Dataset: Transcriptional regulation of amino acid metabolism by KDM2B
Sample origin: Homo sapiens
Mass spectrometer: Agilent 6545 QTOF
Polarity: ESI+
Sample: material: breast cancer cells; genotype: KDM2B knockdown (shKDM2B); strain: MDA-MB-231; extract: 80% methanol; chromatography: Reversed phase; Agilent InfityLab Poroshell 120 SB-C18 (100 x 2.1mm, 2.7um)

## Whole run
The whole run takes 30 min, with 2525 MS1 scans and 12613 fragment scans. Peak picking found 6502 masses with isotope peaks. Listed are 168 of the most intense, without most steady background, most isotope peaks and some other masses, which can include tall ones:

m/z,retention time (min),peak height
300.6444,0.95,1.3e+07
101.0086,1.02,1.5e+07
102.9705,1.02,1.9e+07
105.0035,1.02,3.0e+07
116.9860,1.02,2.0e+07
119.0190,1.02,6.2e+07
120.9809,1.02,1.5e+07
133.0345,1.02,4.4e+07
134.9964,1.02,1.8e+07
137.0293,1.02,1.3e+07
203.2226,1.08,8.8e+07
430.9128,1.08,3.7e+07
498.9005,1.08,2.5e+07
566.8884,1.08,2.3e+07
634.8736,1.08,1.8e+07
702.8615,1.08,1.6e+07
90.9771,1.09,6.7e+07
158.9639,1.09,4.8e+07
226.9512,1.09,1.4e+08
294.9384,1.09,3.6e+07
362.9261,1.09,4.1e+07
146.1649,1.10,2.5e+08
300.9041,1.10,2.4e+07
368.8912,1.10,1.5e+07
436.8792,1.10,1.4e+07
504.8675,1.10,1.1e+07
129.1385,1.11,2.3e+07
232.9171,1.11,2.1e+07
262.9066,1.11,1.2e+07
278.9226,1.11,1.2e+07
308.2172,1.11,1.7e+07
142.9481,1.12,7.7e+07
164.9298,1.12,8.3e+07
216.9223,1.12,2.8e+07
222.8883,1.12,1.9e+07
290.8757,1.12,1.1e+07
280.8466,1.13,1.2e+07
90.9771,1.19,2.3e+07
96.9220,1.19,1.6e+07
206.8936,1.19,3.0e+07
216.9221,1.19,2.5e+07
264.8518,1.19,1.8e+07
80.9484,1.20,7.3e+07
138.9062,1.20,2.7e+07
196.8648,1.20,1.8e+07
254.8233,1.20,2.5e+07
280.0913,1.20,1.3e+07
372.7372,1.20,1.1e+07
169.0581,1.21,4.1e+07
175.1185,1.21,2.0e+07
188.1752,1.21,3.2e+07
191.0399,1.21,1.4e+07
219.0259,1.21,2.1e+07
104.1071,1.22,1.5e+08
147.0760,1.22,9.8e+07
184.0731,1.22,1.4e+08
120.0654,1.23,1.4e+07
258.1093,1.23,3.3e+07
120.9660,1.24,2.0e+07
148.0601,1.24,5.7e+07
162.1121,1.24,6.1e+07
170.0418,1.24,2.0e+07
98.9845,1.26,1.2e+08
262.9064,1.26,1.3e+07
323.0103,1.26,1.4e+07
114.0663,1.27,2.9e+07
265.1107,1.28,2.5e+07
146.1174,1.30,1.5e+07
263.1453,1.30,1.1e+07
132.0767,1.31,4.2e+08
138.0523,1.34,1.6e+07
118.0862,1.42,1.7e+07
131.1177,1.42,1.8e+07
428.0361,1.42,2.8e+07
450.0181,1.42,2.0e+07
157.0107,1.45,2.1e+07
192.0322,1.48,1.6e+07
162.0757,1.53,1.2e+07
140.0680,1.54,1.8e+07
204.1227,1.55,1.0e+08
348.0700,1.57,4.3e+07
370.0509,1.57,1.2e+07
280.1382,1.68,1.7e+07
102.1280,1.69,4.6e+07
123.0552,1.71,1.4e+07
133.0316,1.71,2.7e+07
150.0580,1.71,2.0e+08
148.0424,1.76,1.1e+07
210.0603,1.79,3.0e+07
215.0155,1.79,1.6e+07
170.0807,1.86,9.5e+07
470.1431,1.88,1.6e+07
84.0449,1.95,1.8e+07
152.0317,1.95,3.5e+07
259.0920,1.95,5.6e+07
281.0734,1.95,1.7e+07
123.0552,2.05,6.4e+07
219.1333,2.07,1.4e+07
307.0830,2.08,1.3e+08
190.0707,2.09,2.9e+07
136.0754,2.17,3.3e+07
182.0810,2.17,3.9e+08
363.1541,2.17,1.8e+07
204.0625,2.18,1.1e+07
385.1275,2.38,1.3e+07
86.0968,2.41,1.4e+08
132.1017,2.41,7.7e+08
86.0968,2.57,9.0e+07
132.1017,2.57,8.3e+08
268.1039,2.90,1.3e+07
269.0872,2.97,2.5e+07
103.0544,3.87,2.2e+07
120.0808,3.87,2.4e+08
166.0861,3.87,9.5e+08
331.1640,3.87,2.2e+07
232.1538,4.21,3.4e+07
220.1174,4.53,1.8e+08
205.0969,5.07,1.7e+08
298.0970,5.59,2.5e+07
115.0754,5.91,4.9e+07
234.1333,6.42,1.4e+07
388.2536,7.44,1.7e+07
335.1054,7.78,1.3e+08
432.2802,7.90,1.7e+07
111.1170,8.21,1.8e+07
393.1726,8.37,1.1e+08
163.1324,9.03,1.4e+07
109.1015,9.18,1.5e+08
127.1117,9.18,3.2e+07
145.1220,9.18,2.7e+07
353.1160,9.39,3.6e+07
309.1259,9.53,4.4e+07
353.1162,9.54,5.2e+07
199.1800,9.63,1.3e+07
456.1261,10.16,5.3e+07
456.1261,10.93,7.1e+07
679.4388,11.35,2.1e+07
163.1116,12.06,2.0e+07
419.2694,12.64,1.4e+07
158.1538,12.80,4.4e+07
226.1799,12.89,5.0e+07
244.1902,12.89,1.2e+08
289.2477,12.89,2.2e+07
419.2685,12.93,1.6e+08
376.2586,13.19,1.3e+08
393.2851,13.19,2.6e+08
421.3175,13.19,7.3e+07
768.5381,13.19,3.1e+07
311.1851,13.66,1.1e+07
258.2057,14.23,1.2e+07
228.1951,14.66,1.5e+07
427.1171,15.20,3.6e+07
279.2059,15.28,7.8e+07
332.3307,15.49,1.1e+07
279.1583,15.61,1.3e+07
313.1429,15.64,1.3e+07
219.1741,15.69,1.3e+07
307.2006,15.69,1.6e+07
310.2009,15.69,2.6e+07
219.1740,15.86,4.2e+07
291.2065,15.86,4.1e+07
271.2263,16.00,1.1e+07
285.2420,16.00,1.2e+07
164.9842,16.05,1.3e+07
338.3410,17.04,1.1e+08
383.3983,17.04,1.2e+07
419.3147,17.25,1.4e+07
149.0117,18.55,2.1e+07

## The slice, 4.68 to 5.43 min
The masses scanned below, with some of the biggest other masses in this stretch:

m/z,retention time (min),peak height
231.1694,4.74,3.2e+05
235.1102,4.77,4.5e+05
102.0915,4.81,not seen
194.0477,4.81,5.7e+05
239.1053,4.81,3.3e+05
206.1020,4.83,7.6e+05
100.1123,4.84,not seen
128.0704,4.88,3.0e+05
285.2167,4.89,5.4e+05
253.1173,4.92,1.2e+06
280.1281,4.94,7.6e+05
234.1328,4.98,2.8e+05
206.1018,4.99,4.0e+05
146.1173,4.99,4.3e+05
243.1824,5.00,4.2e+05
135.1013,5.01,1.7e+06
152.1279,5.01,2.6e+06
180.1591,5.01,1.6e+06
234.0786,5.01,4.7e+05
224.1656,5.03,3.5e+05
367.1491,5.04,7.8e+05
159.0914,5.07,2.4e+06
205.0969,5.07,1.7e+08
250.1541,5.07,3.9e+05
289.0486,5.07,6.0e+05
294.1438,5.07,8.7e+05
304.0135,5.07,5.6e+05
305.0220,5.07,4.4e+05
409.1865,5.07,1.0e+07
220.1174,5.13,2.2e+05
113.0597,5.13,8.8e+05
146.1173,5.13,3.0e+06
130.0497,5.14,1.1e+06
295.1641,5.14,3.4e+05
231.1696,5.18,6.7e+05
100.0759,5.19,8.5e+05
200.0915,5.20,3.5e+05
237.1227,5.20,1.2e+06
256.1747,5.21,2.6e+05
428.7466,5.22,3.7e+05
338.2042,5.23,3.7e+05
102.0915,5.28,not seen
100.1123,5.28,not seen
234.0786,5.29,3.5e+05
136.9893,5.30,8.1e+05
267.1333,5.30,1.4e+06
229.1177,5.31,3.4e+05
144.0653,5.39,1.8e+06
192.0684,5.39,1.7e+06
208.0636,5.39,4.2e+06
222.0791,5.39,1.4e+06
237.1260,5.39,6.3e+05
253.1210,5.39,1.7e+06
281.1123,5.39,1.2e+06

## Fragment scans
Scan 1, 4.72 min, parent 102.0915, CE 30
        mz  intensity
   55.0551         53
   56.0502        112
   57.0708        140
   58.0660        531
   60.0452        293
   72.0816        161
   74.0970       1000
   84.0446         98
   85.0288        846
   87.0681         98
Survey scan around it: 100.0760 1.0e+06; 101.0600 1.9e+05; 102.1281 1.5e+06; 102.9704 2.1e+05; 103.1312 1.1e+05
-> The ion is C5H12NO+.
Fragment ions:
- 55.0551: C4H7+ loss of CH5NO
- 56.0502: C3H6N+ loss of C2H6O
- 57.0708: C4H9+ loss of CH3NO
- 58.0660: C3H8N+ loss of C2H4O
- 60.0452: C2H6NO+ loss of C3H6
- 72.0816: C4H10N+ loss of CH2O
- 74.0970: C4H12N+ loss of CO

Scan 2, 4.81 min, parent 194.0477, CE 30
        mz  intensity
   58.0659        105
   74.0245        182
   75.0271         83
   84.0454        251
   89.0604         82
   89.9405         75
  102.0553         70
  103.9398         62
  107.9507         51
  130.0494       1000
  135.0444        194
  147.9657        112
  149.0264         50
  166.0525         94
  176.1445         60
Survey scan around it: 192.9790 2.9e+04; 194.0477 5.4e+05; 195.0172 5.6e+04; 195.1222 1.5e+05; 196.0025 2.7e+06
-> C6H12NO4S+; most likely C6H11NO4S as [M+H]+. No structure assigned. Class: Carboxylic acids and derivatives.
Fragment ions:
- 58.0659: C3H8N+ loss of C3H4O4S
- 74.0245: C2H4NO2+ loss of C4H8O2S
- 84.0454: C4H6NO+ loss of C2H6O3S
- 89.0604: C4H9O2+ loss of C2H3NO2S
- 102.0553: C4H8NO2+ loss of C2H4O2S
- 130.0494: C5H8NO3+ loss of CH4OS
- 149.0264: C5H9O3S+ loss of CH3NO

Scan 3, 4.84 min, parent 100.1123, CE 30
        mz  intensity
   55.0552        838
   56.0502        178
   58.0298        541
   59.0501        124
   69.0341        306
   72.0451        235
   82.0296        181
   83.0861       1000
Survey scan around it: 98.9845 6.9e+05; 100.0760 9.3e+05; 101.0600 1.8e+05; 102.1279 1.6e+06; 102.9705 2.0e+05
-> C6H14N+; most likely C6H13N as [M+H]+. No structure assigned.
Candidates for C6H13N [M+H]+, with the chance of each:
- Cyclohexylamine, NC1CCCCC1 (0.27)
- not listed (0.73)
Fragment ions:
- 55.0552: C4H7+ loss of C2H7N
- 56.0502: C3H6N+ loss of C3H8
- 83.0861: C6H11+ loss of NH3

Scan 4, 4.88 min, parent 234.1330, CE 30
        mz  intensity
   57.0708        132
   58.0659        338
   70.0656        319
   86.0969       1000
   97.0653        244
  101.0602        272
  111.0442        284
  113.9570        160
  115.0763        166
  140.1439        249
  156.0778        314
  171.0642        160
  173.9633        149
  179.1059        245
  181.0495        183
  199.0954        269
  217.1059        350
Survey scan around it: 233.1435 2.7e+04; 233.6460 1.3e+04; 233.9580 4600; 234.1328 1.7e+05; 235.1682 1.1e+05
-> The ion is C10H20NO5+.
Fragment ions:
- 57.0708: C4H9+ loss of C6H11NO5
- 97.0653: C6H9O+ loss of C4H11NO4
- 101.0602: C5H9O2+ loss of C5H11NO3
- 111.0442: C6H7O2+
- 115.0763: C6H11O2+ loss of C4H9NO3

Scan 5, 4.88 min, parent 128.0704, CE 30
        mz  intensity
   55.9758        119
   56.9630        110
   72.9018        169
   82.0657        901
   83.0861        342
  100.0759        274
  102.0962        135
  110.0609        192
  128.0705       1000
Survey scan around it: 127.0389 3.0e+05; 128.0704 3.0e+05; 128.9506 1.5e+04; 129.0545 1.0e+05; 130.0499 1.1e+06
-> The ion is C6H10NO2+.
Fragment ions:
- 82.0657: C5H8N+ loss of CH2O2
- 100.0759: C5H10NO+ loss of CO
- 110.0609: C6H8NO+ loss of H2O
- 128.0705: C6H10NO2+ (precursor)

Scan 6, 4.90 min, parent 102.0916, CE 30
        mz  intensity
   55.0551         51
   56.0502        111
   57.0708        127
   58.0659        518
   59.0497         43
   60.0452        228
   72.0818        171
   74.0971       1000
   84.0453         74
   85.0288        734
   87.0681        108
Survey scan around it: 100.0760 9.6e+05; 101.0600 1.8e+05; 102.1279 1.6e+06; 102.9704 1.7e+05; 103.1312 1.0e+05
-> The ion is C5H12NO+.
Fragment ions:
- 55.0551: C4H7+ loss of CH5NO
- 56.0502: C3H6N+ loss of C2H6O
- 57.0708: C4H9+ loss of CH3NO
- 58.0659: C3H8N+ loss of C2H4O
- 59.0497: C3H7O+ loss of C2H5N
- 60.0452: C2H6NO+ loss of C3H6
- 72.0818: C4H10N+ loss of CH2O
- 74.0971: C4H12N+ loss of CO

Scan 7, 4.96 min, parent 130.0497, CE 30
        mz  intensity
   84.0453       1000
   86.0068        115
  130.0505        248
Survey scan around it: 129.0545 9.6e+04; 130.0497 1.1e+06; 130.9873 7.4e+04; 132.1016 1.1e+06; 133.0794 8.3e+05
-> The ion is C5H8NO3+. Class: Carboxylic acids and derivatives.
Fragment ions:
- 84.0453: C4H6NO+ loss of CH2O2
- 130.0505: C5H8NO3+ (precursor)

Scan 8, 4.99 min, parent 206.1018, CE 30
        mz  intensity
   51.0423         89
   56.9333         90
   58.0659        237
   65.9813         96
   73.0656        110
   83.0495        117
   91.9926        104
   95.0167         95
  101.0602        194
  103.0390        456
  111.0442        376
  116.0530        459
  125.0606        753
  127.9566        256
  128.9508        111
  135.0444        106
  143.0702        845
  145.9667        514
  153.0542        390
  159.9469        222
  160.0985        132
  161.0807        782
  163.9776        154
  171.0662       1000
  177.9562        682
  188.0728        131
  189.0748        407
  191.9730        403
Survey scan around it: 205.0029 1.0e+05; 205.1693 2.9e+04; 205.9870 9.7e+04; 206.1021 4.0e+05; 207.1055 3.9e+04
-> The ion is C8H16NO5+.
Fragment ions:
- 73.0656: C4H9O+ loss of C4H7NO4
- 83.0495: C5H7O+ loss of C3H9NO4
- 101.0602: C5H9O2+ loss of C3H7NO3
- 103.0390: C4H7O3+ loss of C4H9NO2
- 111.0442: C6H7O2+
- 125.0606: C7H9O2+
- 135.0444: C8H7O2+
- 143.0702: C7H11O3+ loss of CH5NO2
- 153.0542: C8H9O3+ loss of 2 H2O + NH3
- 161.0807: C7H13O4+ loss of CH3NO
- 171.0662: C8H11O4+ loss of H2O + NH3

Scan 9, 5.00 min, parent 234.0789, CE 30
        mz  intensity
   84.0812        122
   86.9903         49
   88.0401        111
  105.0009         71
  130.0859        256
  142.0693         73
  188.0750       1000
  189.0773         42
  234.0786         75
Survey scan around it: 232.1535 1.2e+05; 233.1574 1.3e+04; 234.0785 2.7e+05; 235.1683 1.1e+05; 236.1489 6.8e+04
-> C9H16NO4S+; most likely C9H15NO4S as [M+H]+. No structure assigned. Class: Carboxylic acids and derivatives.
Candidates for C9H15NO4S [M+H]+, with the chance of each:
- CC(C)CC1(C(=O)O)NC(C(=O)O)CS1 (in silico) (0.15)
- not listed (0.85)
Fragment ions:
- 84.0812: C5H10N+ loss of C4H6O4S
- 86.9903: C3H3OS+ loss of C6H13NO3
- 88.0401: C3H6NO2+ loss of C6H10O2S
- 105.0009: C3H5O2S+ loss of C6H11NO2
- 130.0859: C6H12NO2+ loss of C3H4O2S
- 142.0693: C7H12NS+ loss of C2H4O4
- 188.0750: C8H14NO2S+ loss of CH2O2
- 234.0786: C9H16NO4S+ (precursor)

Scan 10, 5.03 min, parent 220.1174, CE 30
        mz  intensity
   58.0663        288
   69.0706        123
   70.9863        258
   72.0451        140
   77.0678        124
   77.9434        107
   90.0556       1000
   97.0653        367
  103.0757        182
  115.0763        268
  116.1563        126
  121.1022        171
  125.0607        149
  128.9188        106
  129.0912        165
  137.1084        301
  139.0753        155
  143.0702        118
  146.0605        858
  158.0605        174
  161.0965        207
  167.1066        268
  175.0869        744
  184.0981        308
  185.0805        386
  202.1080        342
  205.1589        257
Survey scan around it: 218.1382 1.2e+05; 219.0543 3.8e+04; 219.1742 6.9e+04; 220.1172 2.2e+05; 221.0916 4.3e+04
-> The ion is C9H18NO5+.
Fragment ions:
- 58.0663: C3H8N+ loss of C6H10O5
- 69.0706: C5H9+ loss of C4H9NO5
- 72.0451: C3H6NO+ loss of C6H12O4
- 90.0556: C3H8NO2+ loss of C6H10O3
- 97.0653: C6H9O+ loss of C3H9NO4
- 103.0757: C5H11O2+ loss of C4H7NO3
- 115.0763: C6H11O2+ loss of C3H7NO3
- 125.0607: C7H9O2+
- 129.0912: C7H13O2+ loss of C2H5NO3
- 139.0753: C8H11O2+
- 143.0702: C7H11O3+ loss of C2H7NO2
- 184.0981: C9H14NO3+ loss of 2 H2O
- 185.0805: C9H13O4+ loss of H2O + NH3
- 202.1080: C9H16NO4+ loss of H2O

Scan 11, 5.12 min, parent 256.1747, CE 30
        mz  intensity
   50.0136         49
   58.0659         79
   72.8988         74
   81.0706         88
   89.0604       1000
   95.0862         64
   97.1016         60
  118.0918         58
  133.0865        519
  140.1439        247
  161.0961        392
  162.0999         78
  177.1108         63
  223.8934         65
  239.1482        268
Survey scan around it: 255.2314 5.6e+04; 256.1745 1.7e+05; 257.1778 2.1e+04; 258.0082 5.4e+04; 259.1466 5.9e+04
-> The ion is C10H26NO6+. Class: Organooxygen compounds.
Fragment ions:
- 81.0706: C6H9+
- 89.0604: C4H9O2+
- 95.0862: C7H11+
- 97.1016: C7H13+
- 133.0865: C6H13O3+

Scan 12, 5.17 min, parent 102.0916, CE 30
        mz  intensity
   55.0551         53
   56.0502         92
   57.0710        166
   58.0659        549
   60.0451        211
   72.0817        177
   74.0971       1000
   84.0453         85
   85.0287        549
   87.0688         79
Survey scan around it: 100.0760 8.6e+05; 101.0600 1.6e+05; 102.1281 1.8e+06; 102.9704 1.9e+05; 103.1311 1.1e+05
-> The ion is C5H12NO+.
Fragment ions:
- 55.0551: C4H7+ loss of CH5NO
- 56.0502: C3H6N+ loss of C2H6O
- 57.0710: C4H9+ loss of CH3NO
- 58.0659: C3H8N+ loss of C2H4O
- 60.0451: C2H6NO+ loss of C3H6
- 72.0817: C4H10N+ loss of CH2O
- 74.0971: C4H12N+ loss of CO

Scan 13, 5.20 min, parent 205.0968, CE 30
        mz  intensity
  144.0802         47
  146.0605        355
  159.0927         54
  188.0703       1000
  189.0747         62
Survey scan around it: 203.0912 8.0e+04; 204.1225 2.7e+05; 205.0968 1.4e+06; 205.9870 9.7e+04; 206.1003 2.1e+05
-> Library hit: Tryptophan; C11H12N2O2; [M+H]+; NC(Cc1c[nH]c2ccccc12)C(=O)O. Ambiguous: O=C(O)CNCc1c[nH]c2ccccc12 fits too. Class: Organoheterocyclic compounds > Indoles and derivatives.
Fragment ions:
- 144.0802: C10H10N+ loss of CH3NO2
- 146.0605: C9H8NO+ loss of C2H5NO
- 159.0927: C10H11N2+ loss of CH2O2
- 188.0703: C11H10NO2+ loss of NH3

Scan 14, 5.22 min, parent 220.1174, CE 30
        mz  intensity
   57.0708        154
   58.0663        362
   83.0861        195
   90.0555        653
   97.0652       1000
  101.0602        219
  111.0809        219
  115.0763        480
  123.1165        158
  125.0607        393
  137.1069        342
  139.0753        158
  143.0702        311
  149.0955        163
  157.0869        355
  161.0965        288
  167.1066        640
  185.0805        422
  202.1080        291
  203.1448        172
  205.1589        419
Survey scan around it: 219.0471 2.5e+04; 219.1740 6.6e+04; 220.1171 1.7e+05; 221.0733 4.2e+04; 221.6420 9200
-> The ion is C9H18NO5+.
Candidates for C9H17NO5 [M+H]+, with the chance of each:
- pantothenic acid, CC(C)(CO)C(O)C(=O)NCCC(=O)O (0.22)
- not listed (0.78)
Fragment ions:
- 57.0708: C4H9+ loss of C5H9NO5
- 58.0663: C3H8N+ loss of C6H10O5
- 83.0861: C6H11+ loss of C3H7NO5
- 90.0555: C3H8NO2+ loss of C6H10O3
- 97.0652: C6H9O+ loss of C3H9NO4
- 101.0602: C5H9O2+ loss of C4H9NO3
- 111.0809: C7H11O+ loss of C2H7NO4
- 115.0763: C6H11O2+ loss of C3H7NO3
- 125.0607: C7H9O2+
- 139.0753: C8H11O2+
- 143.0702: C7H11O3+ loss of C2H7NO2
- 157.0869: C8H13O3+ loss of CH5NO2
- 185.0805: C9H13O4+ loss of H2O + NH3
- 202.1080: C9H16NO4+ loss of H2O

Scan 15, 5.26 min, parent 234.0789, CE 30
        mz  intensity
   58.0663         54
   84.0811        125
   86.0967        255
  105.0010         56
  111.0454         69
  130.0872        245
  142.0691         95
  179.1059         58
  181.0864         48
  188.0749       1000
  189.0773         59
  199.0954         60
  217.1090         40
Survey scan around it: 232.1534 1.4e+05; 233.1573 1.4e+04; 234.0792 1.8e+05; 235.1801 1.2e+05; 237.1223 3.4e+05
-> C9H16NO4S+; most likely C9H15NO4S as [M+H]+. No structure assigned. Class: Carboxylic acids and derivatives.
Candidates for C9H15NO4S [M+H]+, with the chance of each:
- CC(C)CC1(C(=O)O)NC(C(=O)O)CS1 (in silico) (0.15)
- not listed (0.85)
Fragment ions:
- 58.0663: C3H8N+ loss of C6H8O4S
- 84.0811: C5H10N+ loss of C4H6O4S
- 86.0967: C5H12N+ loss of C4H4O4S
- 105.0010: C3H5O2S+ loss of C6H11NO2
- 111.0454: C6H7O2+ loss of C3H9NO2S
- 130.0872: C6H12NO2+ loss of C3H4O2S
- 142.0691: C7H12NS+ loss of C2H4O4
- 188.0749: C8H14NO2S+ loss of CH2O2

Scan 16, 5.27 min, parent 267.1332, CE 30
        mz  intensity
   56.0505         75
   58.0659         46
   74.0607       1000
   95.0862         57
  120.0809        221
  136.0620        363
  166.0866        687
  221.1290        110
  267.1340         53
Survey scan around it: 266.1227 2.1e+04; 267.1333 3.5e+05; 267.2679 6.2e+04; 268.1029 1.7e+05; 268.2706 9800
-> [M+H]+ of C13H18N2O4; probably H-Thr-Phe-OH, CC(O)C(N)C(=O)NC(Cc1ccccc1)C(=O)O or a near isomer. Class: Carboxylic acids and derivatives.
Fragment ions:
- 56.0505: C3H6N+
- 58.0659: C3H8N+
- 74.0607: C3H8NO+ loss of C10H11NO3
- 95.0862: C7H11+ loss of C6H8N2O4
- 120.0809: C8H10N+ loss of C5H9NO4
- 166.0866: C9H12NO2+ loss of C4H7NO2
- 221.1290: C12H17N2O2+ loss of CH2O2
- 267.1340: C13H19N2O4+ (precursor)

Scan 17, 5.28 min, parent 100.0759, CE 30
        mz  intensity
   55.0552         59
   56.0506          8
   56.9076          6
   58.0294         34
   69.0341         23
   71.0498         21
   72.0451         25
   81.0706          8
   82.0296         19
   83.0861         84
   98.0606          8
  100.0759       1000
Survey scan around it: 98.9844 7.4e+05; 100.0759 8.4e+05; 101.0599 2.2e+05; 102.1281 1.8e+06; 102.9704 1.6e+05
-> Best ion formula, uncertain: C5H10NO+.
Fragment ions:
- 55.0552: C4H7+ loss of CH3NO
- 56.0506: C3H6N+ loss of C2H4O
- 58.0294: C2H4NO+ loss of C3H6
- 69.0341: C4H5O+ loss of CH5N
- 71.0498: C4H7O+ loss of CH3N
- 72.0451: C3H6NO+ loss of C2H4
- 100.0759: C5H10NO+ (precursor)

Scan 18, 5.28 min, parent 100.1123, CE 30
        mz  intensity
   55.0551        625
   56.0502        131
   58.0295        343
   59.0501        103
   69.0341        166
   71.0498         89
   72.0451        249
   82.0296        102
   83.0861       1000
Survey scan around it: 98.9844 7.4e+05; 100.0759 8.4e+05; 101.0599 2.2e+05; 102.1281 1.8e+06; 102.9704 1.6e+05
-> C6H14N+; most likely C6H13N as [M+H]+. No structure assigned.
Candidates for C6H13N [M+H]+, with the chance of each:
- Cyclohexylamine, NC1CCCCC1 (0.27)
- not listed (0.73)
Fragment ions:
- 55.0551: C4H7+ loss of C2H7N
- 56.0502: C3H6N+ loss of C3H8
- 83.0861: C6H11+ loss of NH3

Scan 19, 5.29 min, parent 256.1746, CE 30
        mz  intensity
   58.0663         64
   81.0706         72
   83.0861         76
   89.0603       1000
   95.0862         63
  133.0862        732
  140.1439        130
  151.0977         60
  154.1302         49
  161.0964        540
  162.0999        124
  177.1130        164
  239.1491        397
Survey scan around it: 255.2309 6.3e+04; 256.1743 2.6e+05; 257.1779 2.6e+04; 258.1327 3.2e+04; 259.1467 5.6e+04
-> Tentatively pentaethylene glycol, OCCOCCOCCOCCOCCO (C10H22O6, [M+NH4]+). Class: Organooxygen compounds.
Candidates for C10H22O6 [M+NH4]+, with the chance of each:
- pentaethylene glycol, OCCOCCOCCOCCOCCO (0.66)
- not listed (0.34)
Fragment ions:
- 81.0706: C6H9+
- 83.0861: C6H11+
- 89.0603: C4H9O2+
- 95.0862: C7H11+
- 133.0862: C6H13O3+
- 151.0977: C6H15O4+ loss of C4H11NO2
- 177.1130: C8H17O4+
- 239.1491: C10H23O6+ loss of NH3

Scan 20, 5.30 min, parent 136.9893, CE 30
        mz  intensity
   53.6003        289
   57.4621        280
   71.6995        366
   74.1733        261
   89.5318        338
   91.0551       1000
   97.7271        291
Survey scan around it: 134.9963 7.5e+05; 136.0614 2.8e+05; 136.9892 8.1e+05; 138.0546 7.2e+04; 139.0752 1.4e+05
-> Reads as iron adduct ion (FeC2H9O3+). A better scan would help confirm this.

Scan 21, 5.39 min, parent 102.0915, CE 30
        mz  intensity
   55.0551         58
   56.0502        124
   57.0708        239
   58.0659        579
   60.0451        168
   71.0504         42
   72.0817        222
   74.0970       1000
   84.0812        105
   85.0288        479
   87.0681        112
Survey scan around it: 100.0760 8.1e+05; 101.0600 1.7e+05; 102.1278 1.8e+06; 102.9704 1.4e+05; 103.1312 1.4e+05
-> The ion is C5H12NO+.
Fragment ions:
- 55.0551: C4H7+ loss of CH5NO
- 56.0502: C3H6N+ loss of C2H6O
- 57.0708: C4H9+ loss of CH3NO
- 58.0659: C3H8N+ loss of C2H4O
- 60.0451: C2H6NO+ loss of C3H6
- 72.0817: C4H10N+ loss of CH2O
- 74.0970: C4H12N+ loss of CO
- 84.0812: C5H10N+ loss of H2O

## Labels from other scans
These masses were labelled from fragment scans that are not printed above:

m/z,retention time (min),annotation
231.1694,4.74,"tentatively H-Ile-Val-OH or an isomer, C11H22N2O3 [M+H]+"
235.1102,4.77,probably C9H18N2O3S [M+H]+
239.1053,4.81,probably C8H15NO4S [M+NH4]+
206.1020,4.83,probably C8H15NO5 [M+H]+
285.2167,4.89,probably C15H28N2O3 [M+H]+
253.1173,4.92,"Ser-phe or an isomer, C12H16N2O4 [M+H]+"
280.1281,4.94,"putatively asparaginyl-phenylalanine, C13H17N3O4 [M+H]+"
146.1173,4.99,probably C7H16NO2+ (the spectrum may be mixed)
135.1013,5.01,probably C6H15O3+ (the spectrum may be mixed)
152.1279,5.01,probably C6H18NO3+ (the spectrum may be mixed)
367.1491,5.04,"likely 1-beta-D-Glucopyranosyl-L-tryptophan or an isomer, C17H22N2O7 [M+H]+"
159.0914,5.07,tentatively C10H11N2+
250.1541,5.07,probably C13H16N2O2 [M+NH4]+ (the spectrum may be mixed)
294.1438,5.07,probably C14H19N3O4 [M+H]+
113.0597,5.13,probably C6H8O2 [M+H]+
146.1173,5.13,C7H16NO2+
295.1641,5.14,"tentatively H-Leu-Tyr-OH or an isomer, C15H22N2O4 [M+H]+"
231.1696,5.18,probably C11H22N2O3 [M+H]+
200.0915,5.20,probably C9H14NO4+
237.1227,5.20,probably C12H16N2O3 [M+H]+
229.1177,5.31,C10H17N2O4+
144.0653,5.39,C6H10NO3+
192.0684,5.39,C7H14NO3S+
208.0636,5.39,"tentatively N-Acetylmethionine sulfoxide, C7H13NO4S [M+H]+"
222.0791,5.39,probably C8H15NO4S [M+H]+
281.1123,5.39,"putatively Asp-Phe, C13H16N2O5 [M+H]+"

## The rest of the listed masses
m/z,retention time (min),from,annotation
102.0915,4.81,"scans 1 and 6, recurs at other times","C5H12NO+ (not in the survey scan, so doubtful) (perhaps background, or a peak's tail)"
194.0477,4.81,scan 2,probably C6H11NO4S [M+H]+
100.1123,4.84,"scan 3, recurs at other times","probably C6H13N [M+H]+ (not in the survey scan, so doubtful) (perhaps background, or a peak's tail)"
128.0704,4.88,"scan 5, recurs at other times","C6H10NO2+ (perhaps background, or a peak's tail)"
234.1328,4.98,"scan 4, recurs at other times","C10H20NO5+ (perhaps background, or a peak's tail)"
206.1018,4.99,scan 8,C8H16NO5+
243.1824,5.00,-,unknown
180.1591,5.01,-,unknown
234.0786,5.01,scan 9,probably C9H15NO4S [M+H]+
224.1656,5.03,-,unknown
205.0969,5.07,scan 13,"putatively Tryptophan or an isomer, C11H12N2O2 [M+H]+"
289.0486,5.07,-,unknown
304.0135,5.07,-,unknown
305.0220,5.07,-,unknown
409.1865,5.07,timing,probably [2M+H]+ of the molecule that gives 205.0969 (putatively Tryptophan or an isomer)
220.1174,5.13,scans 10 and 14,C9H18NO5+
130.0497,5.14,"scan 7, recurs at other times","C5H8NO3+ (perhaps background, or a peak's tail)"
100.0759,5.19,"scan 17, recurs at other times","tentatively C5H10NO+ (perhaps background, or a peak's tail)"
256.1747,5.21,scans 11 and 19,"tentatively pentaethylene glycol, C10H22O6 [M+NH4]+, usually a lab contaminant"
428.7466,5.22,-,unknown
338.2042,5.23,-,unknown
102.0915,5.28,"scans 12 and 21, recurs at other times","C5H12NO+ (not in the survey scan, so doubtful) (perhaps background, or a peak's tail)"
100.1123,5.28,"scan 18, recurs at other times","probably C6H13N [M+H]+ (not in the survey scan, so doubtful) (perhaps background, or a peak's tail)"
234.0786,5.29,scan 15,probably C9H15NO4S [M+H]+
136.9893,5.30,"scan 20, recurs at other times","probably an iron adduct ion (perhaps background, or a peak's tail)"
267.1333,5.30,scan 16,"likely H-Thr-Phe-OH or an isomer, C13H18N2O4 [M+H]+"
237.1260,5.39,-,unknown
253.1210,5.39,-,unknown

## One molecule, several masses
- At 5.07 min, 2 masses probably come from one molecule, putatively Tryptophan or an isomer (C11H12N2O2): 205.0969 [M+H]+ and 409.1865 [2M+H]+.